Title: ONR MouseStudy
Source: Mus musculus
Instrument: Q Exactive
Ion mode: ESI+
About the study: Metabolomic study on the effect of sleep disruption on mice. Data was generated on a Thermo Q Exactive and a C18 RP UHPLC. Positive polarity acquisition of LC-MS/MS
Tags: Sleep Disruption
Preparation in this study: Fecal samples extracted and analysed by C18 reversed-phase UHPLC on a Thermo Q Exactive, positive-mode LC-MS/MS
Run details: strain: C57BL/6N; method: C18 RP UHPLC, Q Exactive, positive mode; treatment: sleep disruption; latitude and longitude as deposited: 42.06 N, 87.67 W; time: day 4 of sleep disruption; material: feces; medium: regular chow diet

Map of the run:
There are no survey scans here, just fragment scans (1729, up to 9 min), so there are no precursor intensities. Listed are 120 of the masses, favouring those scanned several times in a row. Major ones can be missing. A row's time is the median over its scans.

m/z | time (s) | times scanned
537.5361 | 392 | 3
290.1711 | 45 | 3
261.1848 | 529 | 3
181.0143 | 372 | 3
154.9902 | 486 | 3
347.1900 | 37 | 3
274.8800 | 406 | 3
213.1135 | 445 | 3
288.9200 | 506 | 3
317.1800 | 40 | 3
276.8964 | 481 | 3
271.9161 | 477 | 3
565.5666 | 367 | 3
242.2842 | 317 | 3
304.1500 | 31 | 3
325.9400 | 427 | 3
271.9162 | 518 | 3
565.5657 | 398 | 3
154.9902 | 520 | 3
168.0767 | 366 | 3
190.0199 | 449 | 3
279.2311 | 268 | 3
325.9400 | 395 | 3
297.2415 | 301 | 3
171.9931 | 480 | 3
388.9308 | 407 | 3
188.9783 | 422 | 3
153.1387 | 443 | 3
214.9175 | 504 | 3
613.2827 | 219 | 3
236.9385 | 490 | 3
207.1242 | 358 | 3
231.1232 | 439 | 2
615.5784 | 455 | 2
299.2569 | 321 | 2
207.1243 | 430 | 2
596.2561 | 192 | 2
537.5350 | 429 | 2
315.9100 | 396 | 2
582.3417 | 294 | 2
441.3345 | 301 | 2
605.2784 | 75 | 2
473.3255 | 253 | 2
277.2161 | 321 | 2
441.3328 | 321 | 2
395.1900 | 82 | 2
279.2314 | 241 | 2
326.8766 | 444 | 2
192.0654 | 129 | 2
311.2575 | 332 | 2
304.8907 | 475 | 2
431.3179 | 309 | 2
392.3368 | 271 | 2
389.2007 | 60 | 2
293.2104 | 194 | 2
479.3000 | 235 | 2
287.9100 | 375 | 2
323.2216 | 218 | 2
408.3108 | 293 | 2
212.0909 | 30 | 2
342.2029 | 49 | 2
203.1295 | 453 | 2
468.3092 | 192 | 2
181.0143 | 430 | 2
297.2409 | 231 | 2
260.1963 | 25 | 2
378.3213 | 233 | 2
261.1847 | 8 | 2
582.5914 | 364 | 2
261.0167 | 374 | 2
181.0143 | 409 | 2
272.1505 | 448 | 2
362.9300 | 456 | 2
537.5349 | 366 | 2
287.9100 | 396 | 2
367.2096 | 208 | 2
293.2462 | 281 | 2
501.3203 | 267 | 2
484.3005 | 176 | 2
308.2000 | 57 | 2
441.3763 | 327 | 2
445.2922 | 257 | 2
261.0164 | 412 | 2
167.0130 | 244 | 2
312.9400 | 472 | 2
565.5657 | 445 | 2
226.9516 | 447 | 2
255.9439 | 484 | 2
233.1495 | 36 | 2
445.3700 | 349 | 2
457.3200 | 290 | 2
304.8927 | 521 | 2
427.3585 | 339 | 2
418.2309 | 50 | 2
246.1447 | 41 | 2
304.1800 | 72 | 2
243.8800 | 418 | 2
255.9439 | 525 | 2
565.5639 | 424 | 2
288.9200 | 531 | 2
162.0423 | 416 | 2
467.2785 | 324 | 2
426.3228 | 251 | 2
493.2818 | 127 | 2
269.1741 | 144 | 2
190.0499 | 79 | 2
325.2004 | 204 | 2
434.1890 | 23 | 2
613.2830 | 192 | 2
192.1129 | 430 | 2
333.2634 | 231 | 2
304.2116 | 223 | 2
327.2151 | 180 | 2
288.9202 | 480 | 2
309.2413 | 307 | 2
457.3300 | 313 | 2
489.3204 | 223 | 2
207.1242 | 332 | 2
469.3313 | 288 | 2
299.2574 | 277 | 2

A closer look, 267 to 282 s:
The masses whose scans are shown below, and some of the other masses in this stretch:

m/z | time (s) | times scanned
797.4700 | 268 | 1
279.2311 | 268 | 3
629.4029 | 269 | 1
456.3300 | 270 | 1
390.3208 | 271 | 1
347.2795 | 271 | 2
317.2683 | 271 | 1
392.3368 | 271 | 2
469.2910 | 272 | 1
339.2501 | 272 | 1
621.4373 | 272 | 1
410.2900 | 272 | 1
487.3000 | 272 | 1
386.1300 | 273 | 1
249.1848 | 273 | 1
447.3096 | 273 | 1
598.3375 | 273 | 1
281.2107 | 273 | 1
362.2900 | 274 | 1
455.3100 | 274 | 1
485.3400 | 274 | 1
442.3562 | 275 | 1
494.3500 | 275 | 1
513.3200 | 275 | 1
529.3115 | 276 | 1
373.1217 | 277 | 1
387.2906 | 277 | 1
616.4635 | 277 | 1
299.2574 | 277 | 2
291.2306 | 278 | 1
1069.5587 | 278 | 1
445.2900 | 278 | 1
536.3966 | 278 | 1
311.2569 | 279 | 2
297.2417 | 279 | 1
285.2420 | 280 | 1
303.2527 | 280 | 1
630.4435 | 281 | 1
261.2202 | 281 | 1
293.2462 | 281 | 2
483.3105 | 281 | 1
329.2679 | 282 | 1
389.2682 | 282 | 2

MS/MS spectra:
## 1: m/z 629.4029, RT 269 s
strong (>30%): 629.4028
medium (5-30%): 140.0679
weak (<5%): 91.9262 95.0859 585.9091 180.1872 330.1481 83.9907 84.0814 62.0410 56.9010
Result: Tentative composition C37H57O8+. This scan alone may not settle the call.

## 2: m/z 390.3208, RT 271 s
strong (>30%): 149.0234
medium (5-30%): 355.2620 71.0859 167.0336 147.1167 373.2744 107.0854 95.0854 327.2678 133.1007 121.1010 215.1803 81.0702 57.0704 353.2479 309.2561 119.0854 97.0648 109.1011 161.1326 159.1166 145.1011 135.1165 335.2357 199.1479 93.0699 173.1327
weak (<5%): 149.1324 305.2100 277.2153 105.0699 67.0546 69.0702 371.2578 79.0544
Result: By mass alone: 173.1327 C13H17+, 161.1326 C12H17+, 159.1166 C12H15+, 147.1167 C11H15+, 145.1011 C11H13+, 135.1165 C10H15+, 121.1010 C9H13+, 119.0854 C9H11+, 109.1011 C8H13+, 107.0854 C8H11+, 95.0854 C7H11+, 93.0699 C7H9+, 81.0702 C6H9+, 71.0859 C5H11+, 57.0704 C4H9+.

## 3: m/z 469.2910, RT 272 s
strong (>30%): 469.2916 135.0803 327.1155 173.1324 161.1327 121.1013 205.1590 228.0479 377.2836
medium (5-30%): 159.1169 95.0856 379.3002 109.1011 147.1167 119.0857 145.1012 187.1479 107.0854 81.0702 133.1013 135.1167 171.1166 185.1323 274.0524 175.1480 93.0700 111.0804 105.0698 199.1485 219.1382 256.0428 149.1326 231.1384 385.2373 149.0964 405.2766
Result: Tentative composition C29H41O5+. This scan alone may not settle the call. Estimated probability 0.84.
Peaks: 469.2916: C29H41O5+ precursor; 405.2766: C28H37O2+; 385.2373: C24H33O4+; 379.3002: C27H39O+; 377.2836: C27H37O+; 231.1384: C15H19O2+; 219.1382: C14H19O2+; 205.1590: C14H21O+; 199.1485: C15H19+; 187.1479: C14H19+; 185.1323: C14H17+; 175.1480: C13H19+; 173.1324: C13H17+; 171.1166: C13H15+; 161.1327: C12H17+; 159.1169: C12H15+; 149.1326: C11H17+; 149.0964: C10H13O+; 147.1167: C11H15+; 145.1012: C11H13+; 135.1167: C10H15+; 135.0803: C9H11O+; 133.1013: C10H13+; 121.1013: C9H13+; 119.0857: C9H11+; 111.0804: C7H11O+; 109.1011: C8H13+; 107.0854: C8H11+; 105.0698: C8H9+; 95.0856: C7H11+; 93.0700: C7H9+; 81.0702: C6H9+

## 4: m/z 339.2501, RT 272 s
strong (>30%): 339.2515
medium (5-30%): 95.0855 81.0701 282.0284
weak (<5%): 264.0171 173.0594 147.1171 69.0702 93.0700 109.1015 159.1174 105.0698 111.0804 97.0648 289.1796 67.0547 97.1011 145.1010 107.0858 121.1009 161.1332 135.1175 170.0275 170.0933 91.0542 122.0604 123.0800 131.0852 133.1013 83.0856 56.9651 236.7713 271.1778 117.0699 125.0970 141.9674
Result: By mass alone: 135.1175 C10H15+, 133.1013 C10H13+, 131.0852 C10H11+, 125.0970 C8H13O+, 121.1009 C9H13+, 117.0699 C9H9+, 109.1015 C8H13+, 107.0858 C8H11+, 105.0698 C8H9+, 97.1011 C7H13+, 95.0855 C7H11+, 93.0700 C7H9+, 91.0542 C7H7+, 83.0856 C6H11+, 81.0701 C6H9+, 69.0702 C5H9+, 67.0547 C5H7+. Often a marker: 91.0542 (benzyl or tropylium); isomers are possible.

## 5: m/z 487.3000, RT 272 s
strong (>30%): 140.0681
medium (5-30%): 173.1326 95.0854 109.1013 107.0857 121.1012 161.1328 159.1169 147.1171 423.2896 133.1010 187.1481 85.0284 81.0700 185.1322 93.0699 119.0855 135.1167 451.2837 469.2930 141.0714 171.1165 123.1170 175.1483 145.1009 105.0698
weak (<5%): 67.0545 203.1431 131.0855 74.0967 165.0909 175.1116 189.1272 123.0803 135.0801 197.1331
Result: By mass alone: 173.1326 C13H17+, 161.1328 C12H17+, 159.1169 C12H15+, 147.1171 C11H15+, 145.1009 C11H13+, 135.1167 C10H15+, 133.1010 C10H13+, 123.1170 C9H15+, 121.1012 C9H13+, 119.0855 C9H11+, 109.1013 C8H13+, 107.0857 C8H11+, 105.0698 C8H9+, 95.0854 C7H11+, 93.0699 C7H9+, 85.0284 C4H5O2+, 81.0700 C6H9+.

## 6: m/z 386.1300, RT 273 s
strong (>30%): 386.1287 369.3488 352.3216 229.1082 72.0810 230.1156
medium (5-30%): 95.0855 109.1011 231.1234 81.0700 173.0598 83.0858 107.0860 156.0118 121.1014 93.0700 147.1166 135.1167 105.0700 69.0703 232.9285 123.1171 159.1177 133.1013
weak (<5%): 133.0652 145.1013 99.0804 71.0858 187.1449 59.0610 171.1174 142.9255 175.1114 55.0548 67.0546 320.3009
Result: Tentative composition C18H20N5O3S+. Estimated probability 0.59.
Peaks: 386.1287: C18H20N5O3S+ precursor; 231.1234: C12H15N4O+; 229.1082: C12H13N4O+; 175.1114: C12H15O+; 173.0598: C11H9O2+; 171.1174: C13H15+; 159.1177: C12H15+; 156.0118: C6H6NO2S+; 147.1166: C11H15+; 145.1013: C11H13+; 135.1167: C10H15+; 133.1013: C10H13+; 133.0652: C9H9O+; 123.1171: C9H15+; 121.1014: C9H13+; 109.1011: C8H13+; 107.0860: C8H11+; 105.0700: C8H9+; 99.0804: C6H11O+; 95.0855: C7H11+; 93.0700: C7H9+; 83.0858: C6H11+; 81.0700: C6H9+; 72.0810: C4H10N+; 71.0858: C5H11+; 69.0703: C5H9+; 67.0546: C5H7+; 59.0610: C2H7N2+; 55.0548: C4H7+

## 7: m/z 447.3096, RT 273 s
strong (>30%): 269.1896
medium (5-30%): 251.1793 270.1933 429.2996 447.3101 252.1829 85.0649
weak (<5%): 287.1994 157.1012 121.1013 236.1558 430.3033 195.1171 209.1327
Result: Ion C27H43O5+, likely [M+H]+ of C27H42O5; structure open. Estimated probability 0.85. Likely class: Steroids and steroid derivatives.
Peaks: 447.3101: C27H43O5+ precursor; 429.2996: C27H41O4+; 287.1994: C19H27O2+; 269.1896: C19H25O+; 85.0649: C5H9O+

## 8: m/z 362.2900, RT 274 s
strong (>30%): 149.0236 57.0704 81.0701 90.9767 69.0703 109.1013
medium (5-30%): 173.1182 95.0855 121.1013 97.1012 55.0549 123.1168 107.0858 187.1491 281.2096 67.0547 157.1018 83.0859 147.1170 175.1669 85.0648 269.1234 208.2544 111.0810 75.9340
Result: Tentative composition C19H40NO5+. Estimated probability 0.86.
Peaks: 281.2096: C17H29O3+; 187.1491: C14H19+; 173.1182: C9H17O3+; 157.1018: C12H13+; 147.1170: C11H15+; 123.1168: C9H15+; 121.1013: C9H13+; 111.0810: C7H11O+; 109.1013: C8H13+; 107.0858: C8H11+; 97.1012: C7H13+; 95.0855: C7H11+; 85.0648: C5H9O+; 83.0859: C6H11+; 81.0701: C6H9+; 69.0703: C5H9+; 67.0547: C5H7+; 57.0704: C4H9+; 55.0549: C4H7+

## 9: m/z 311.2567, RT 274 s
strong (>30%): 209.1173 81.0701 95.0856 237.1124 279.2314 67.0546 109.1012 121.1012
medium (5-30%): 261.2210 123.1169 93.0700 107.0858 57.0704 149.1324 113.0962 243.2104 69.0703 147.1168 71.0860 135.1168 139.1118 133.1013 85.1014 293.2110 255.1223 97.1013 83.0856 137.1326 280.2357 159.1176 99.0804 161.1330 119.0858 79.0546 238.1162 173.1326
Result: The ion is C19H35O3+. Estimated probability 0.99.
Peaks: 279.2314: C18H31O2+; 261.2210: C18H29O+; 243.2104: C18H27+; 161.1330: C12H17+; 159.1176: C12H15+; 149.1324: C11H17+; 147.1168: C11H15+; 139.1118: C9H15O+; 137.1326: C10H17+; 135.1168: C10H15+; 133.1013: C10H13+; 123.1169: C9H15+; 121.1012: C9H13+; 119.0858: C9H11+; 113.0962: C7H13O+; 109.1012: C8H13+; 107.0858: C8H11+; 99.0804: C6H11O+; 97.1013: C7H13+; 95.0856: C7H11+; 93.0700: C7H9+; 85.1014: C6H13+; 83.0856: C6H11+; 81.0701: C6H9+; 79.0546: C6H7+; 71.0860: C5H11+; 69.0703: C5H9+; 67.0546: C5H7+; 57.0704: C4H9+

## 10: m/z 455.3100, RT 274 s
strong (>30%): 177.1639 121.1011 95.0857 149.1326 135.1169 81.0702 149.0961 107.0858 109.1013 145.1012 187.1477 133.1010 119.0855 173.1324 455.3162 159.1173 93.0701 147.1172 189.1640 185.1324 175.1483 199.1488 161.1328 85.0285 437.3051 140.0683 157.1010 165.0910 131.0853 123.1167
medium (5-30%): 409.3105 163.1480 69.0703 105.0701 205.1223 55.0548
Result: Tentative formulas, best first: C24H43N2O6+, score 0.14. By mass alone: 173.1324 C13H17+, 163.1480 C12H19+, 161.1328 C12H17+, 159.1173 C12H15+, 157.1010 C12H13+, 149.1326 C11H17+, 147.1172 C11H15+, 145.1012 C11H13+, 135.1169 C10H15+, 133.1010 C10H13+, 131.0853 C10H11+, 123.1167 C9H15+, 121.1011 C9H13+, 119.0855 C9H11+, 109.1013 C8H13+, 107.0858 C8H11+, 105.0701 C8H9+, 95.0857 C7H11+, 93.0701 C7H9+, 85.0285 C4H5O2+, 81.0702 C6H9+, 69.0703 C5H9+, 55.0548 C4H7+.

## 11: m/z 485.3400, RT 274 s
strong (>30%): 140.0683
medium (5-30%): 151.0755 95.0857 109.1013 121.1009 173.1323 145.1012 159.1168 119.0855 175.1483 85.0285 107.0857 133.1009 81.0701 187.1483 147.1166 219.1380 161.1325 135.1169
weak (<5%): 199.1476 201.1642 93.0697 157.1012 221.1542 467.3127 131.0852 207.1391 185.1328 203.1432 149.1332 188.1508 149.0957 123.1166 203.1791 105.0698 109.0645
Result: By mass alone: 173.1323 C13H17+, 161.1325 C12H17+, 159.1168 C12H15+, 147.1166 C11H15+, 145.1012 C11H13+, 135.1169 C10H15+, 133.1009 C10H13+, 121.1009 C9H13+, 119.0855 C9H11+, 109.1013 C8H13+, 107.0857 C8H11+, 95.0857 C7H11+, 85.0285 C4H5O2+, 81.0701 C6H9+.

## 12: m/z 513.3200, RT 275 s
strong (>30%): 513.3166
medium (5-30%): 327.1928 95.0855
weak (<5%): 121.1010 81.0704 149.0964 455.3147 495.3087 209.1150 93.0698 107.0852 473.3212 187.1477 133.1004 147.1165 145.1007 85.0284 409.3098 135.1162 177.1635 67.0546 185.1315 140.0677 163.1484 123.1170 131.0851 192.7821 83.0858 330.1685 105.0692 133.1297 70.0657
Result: Tentative composition C31H45O6+. Estimated probability 0.55.
Peaks: 513.3166: C31H45O6+ precursor; 495.3087: C31H43O5+; 455.3147: C29H43O4+; 409.3098: C28H41O2+; 187.1477: C14H19+; 185.1315: C14H17+; 177.1635: C13H21+; 163.1484: C12H19+; 149.0964: C10H13O+; 147.1165: C11H15+; 145.1007: C11H13+; 135.1162: C10H15+; 133.1004: C10H13+; 131.0851: C10H11+; 123.1170: C9H15+; 121.1010: C9H13+; 107.0852: C8H11+; 105.0692: C8H9+; 95.0855: C7H11+; 93.0698: C7H9+; 85.0284: C4H5O2+; 83.0858: C6H11+; 81.0704: C6H9+; 67.0546: C5H7+

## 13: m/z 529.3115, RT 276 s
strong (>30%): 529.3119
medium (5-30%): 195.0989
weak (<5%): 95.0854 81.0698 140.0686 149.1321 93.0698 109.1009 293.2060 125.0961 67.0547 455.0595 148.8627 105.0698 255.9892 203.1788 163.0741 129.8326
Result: By mass alone: 149.1321 C11H17+, 109.1009 C8H13+, 105.0698 C8H9+, 95.0854 C7H11+, 93.0698 C7H9+, 81.0698 C6H9+, 67.0547 C5H7+.

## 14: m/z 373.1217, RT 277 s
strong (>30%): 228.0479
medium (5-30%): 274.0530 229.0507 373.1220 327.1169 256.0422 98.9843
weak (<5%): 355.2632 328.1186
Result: Ion C19H21N2O4S+, likely [M+H]+ of C19H20N2O4S; structure open. Estimated probability 0.75.
Peaks: 373.1220: C19H21N2O4S+ precursor; 327.1169: C18H19N2O2S+; 274.0530: C14H12NO3S+; 256.0422: C14H10NO2S+; 228.0479: C13H10NOS+
Candidates for C19H20N2O4S [M+H]+, with the chance of each: CC(C(=O)NC(C(=O)O)C(C)C)c1ccc2oc(-c3cccs3)nc2c1 (in silico): 0.19; something else: 0.81

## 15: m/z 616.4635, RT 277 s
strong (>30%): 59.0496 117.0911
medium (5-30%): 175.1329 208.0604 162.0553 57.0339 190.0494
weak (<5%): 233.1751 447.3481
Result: Likely PPG (10), CC(O)COC(C)COC(C)COC(C)COC(C)COC(C)COC(C)COC(C)COC(C)COC(C)CO (C30H62O11, [M+NH4]+). Estimated probability 0.88. Likely class: Organooxygen compounds.
Peaks: 233.1751: C12H25O4+; 208.0604: C10H10NO4+; 190.0494: C10H8NO3+; 175.1329: C9H19O3+; 162.0553: C9H8NO2+; 117.0911: C6H13O2+; 59.0496: C3H7O+; 57.0339: C3H5O+
Candidates for C30H62O11 [M+NH4]+, with the chance of each: PPG (10), CC(O)COC(C)COC(C)COC(C)COC(C)COC(C)COC(C)COC(C)COC(C)COC(C)CO: 0.88; CC(O)COC(C)COC(C)COC(C)COC(C)COCC(C)OCC(C)OCC(C)OCC(C)OCC(C)O: 0.04; something else: 0.08

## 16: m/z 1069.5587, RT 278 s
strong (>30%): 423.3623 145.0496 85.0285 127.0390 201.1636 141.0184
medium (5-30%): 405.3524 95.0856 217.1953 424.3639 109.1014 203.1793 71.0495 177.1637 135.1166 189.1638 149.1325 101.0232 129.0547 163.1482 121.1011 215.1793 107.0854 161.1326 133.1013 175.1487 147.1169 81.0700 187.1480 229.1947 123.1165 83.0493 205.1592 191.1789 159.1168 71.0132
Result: Likely Soyasaponin bg, CC1=C(O)C(=O)CC(OC2CC(C)(C)CC3C4=CCC5C6(C)CCC(OC7OC(C(=O)O)C(O)C(O)C7OC7OC(CO)C(O)C(O)C7OC7OC(C)C(O)C(O)C7O)C(C)(CO)C6CCC5(C)C4(C)CCC23C)O1 or a close isomer (C54H84O21, [M+H]+). Estimated probability 0.89.
Peaks: 423.3623: C30H47O+; 405.3524: C30H45+; 229.1947: C17H25+; 217.1953: C16H25+; 215.1793: C16H23+; 205.1592: C14H21O+; 203.1793: C15H23+; 201.1636: C15H21+; 191.1789: C14H23+; 189.1638: C14H21+; 187.1480: C14H19+; 177.1637: C13H21+; 175.1487: C13H19+; 163.1482: C12H19+; 161.1326: C12H17+; 159.1168: C12H15+; 149.1325: C11H17+; 147.1169: C11H15+; 145.0496: C6H9O4+; 141.0184: C6H5O4+; 135.1166: C10H15+; 133.1013: C10H13+; 129.0547: C6H9O3+; 127.0390: C6H7O3+; 123.1165: C9H15+; 121.1011: C9H13+; 109.1014: C8H13+; 107.0854: C8H11+; 101.0232: C4H5O3+; 95.0856: C7H11+; 85.0285: C4H5O2+; 83.0493: C5H7O+; 81.0700: C6H9+; 71.0495: C4H7O+; 71.0132: C3H3O2+
Candidates, with the chance of each: Soyasaponin bg, CC1=C(O)C(=O)CC(OC2CC(C)(C)CC3C4=CCC5C6(C)CCC(OC7OC(C(=O)O)C(O)C(O)C7OC7OC(CO)C(O)C(O)C7OC7OC(C)C(O)C(O)C7O)C(C)(CO)C6CCC5(C)C4(C)CCC23C)O1 as [M+H]+: 0.21; Primulic acid, CC1OC(OC2C(OC3CCC4(C)C(CCC5(C)C4CC=C4C6CC(C)(C)CCC6(CO)C(O)CC45C)C3(C)C)OC(C(=O)O)C(OC3OC(COC4OC(CO)C(O)C(O)C4O)C(O)C(O)C3O)C2O)C(O)C(O)C1O as [M+H-2H2O]+: 0.03; something else: 0.76

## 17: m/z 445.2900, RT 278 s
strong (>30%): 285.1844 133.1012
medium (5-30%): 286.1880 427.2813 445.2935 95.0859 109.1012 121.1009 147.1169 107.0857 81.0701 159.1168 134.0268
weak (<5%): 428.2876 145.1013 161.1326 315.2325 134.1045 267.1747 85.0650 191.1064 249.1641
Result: Tentative formulas, best first: C22H41N2O7+, score 0.62. If right, neutral C22H40N2O7, [M+H]+. If C22H41N2O7+: assigned ions: 427.2813 C22H39N2O6+, 315.2325 C21H31O2+, 285.1844 C19H25O2+, 161.1326 C12H17+, 159.1168 C12H15+, 147.1169 C11H15+, 145.1013 C11H13+, 133.1012 C10H13+, 121.1009 C9H13+, 109.1012 C8H13+, 107.0857 C8H11+, 95.0859 C7H11+, 81.0701 C6H9+. Precursor loses H2O to 427.2813.

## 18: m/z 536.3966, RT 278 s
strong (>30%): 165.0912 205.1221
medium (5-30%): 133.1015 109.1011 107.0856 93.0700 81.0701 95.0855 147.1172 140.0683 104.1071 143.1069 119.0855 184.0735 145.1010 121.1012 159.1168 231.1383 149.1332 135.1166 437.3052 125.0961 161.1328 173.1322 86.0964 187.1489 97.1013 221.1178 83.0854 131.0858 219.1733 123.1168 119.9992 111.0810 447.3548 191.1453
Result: Ion C31H54NO6+, likely [M+NH4]+ of C31H50O6; structure open. This scan alone may not settle the call. Estimated probability 0.71.
Peaks: 437.3052: C29H41O3+; 231.1383: C15H19O2+; 221.1178: C13H17O3+; 219.1733: C15H23O+; 205.1221: C13H17O2+; 187.1489: C14H19+; 173.1322: C13H17+; 165.0912: C10H13O2+; 161.1328: C12H17+; 159.1168: C12H15+; 149.1332: C11H17+; 147.1172: C11H15+; 145.1010: C11H13+; 143.1069: C8H15O2+; 135.1166: C10H15+; 133.1015: C10H13+; 131.0858: C10H11+; 125.0961: C8H13O+; 123.1168: C9H15+; 121.1012: C9H13+; 119.0855: C9H11+; 111.0810: C7H11O+; 109.1011: C8H13+; 107.0856: C8H11+; 97.1013: C7H13+; 95.0855: C7H11+; 93.0700: C7H9+; 83.0854: C6H11+; 81.0701: C6H9+

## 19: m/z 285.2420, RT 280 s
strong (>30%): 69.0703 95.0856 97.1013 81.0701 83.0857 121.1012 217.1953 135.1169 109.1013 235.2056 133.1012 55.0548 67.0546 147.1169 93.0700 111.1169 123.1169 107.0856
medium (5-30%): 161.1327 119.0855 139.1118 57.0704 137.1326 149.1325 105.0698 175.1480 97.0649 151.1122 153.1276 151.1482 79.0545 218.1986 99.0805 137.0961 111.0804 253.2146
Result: The ion is C17H33O3+. Estimated probability 1.00.
Peaks: 253.2146: C16H29O2+; 235.2056: C16H27O+; 217.1953: C16H25+; 153.1276: C10H17O+; 151.1482: C11H19+; 151.1122: C10H15O+; 149.1325: C11H17+; 147.1169: C11H15+; 139.1118: C9H15O+; 137.1326: C10H17+; 137.0961: C9H13O+; 135.1169: C10H15+; 133.1012: C10H13+; 123.1169: C9H15+; 121.1012: C9H13+; 119.0855: C9H11+; 111.1169: C8H15+; 111.0804: C7H11O+; 109.1013: C8H13+; 107.0856: C8H11+; 105.0698: C8H9+; 99.0805: C6H11O+; 97.1013: C7H13+; 97.0649: C6H9O+; 95.0856: C7H11+; 93.0700: C7H9+; 83.0857: C6H11+; 81.0701: C6H9+; 79.0545: C6H7+; 69.0703: C5H9+; 67.0546: C5H7+; 57.0704: C4H9+; 55.0548: C4H7+

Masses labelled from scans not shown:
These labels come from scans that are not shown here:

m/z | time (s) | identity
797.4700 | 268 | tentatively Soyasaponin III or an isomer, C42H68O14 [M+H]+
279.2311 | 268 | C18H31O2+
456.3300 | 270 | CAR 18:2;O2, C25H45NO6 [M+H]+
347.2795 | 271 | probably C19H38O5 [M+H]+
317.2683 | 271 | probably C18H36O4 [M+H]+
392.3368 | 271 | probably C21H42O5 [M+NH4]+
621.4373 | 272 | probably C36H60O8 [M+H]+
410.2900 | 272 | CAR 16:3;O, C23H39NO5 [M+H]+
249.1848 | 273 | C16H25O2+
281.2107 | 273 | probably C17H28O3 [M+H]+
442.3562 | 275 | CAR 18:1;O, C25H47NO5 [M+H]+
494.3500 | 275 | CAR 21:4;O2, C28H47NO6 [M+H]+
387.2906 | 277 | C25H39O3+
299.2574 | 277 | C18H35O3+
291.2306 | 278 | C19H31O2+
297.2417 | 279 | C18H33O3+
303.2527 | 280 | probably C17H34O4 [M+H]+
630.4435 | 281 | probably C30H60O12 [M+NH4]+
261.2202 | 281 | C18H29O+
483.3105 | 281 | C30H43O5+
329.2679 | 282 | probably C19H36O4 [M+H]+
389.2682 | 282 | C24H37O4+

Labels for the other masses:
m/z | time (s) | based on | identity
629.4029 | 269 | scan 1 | tentatively C37H57O8+
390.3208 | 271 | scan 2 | unassigned
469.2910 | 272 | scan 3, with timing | tentatively C29H41O5+, though it may just be [M+Na]+ of the molecule that gives 447.3096 (C27H42O5)
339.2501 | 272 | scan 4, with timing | probably [M+Na]+ of the molecule that gives 317.2683 (C18H36O4)
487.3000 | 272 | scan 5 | unassigned
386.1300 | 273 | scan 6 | tentatively C18H20N5O3S+
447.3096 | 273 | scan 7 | probably C27H42O5 [M+H]+
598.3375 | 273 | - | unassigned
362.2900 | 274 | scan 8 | tentatively C19H40NO5+
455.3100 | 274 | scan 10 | unassigned
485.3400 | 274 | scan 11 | unassigned
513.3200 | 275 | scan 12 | tentatively C31H45O6+
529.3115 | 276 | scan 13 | unassigned
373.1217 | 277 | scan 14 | probably C19H20N2O4S [M+H]+
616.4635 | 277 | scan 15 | likely PPG (10), C30H62O11 [M+NH4]+, usually a lab contaminant
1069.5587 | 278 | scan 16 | likely Soyasaponin bg or an isomer, C54H84O21 [M+H]+
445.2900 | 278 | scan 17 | unassigned
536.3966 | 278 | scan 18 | probably C31H50O6 [M+NH4]+
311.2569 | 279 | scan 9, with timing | probably [M+H-H2O]+ of the molecule that gives 329.2679 (C19H36O4)
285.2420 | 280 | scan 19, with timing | probably [M+H-H2O]+ of the molecule that gives 303.2527 (C17H34O4)
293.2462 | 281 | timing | probably [M+H-2H2O]+ of the molecule that gives 329.2679 (C19H36O4)

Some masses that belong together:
- At 271 s, 2 masses probably come from one molecule, C18H36O4: 317.2683 [M+H]+ and 339.2501 [M+Na]+.
- At 280 s, 2 masses probably come from one molecule, C17H34O4: 303.2527 [M+H]+ and 285.2420 [M+H-H2O]+.
- At 282 s, 3 masses probably come from one molecule, C19H36O4: 329.2679 [M+H]+, 311.2569 [M+H-H2O]+ and 293.2462 [M+H-2H2O]+.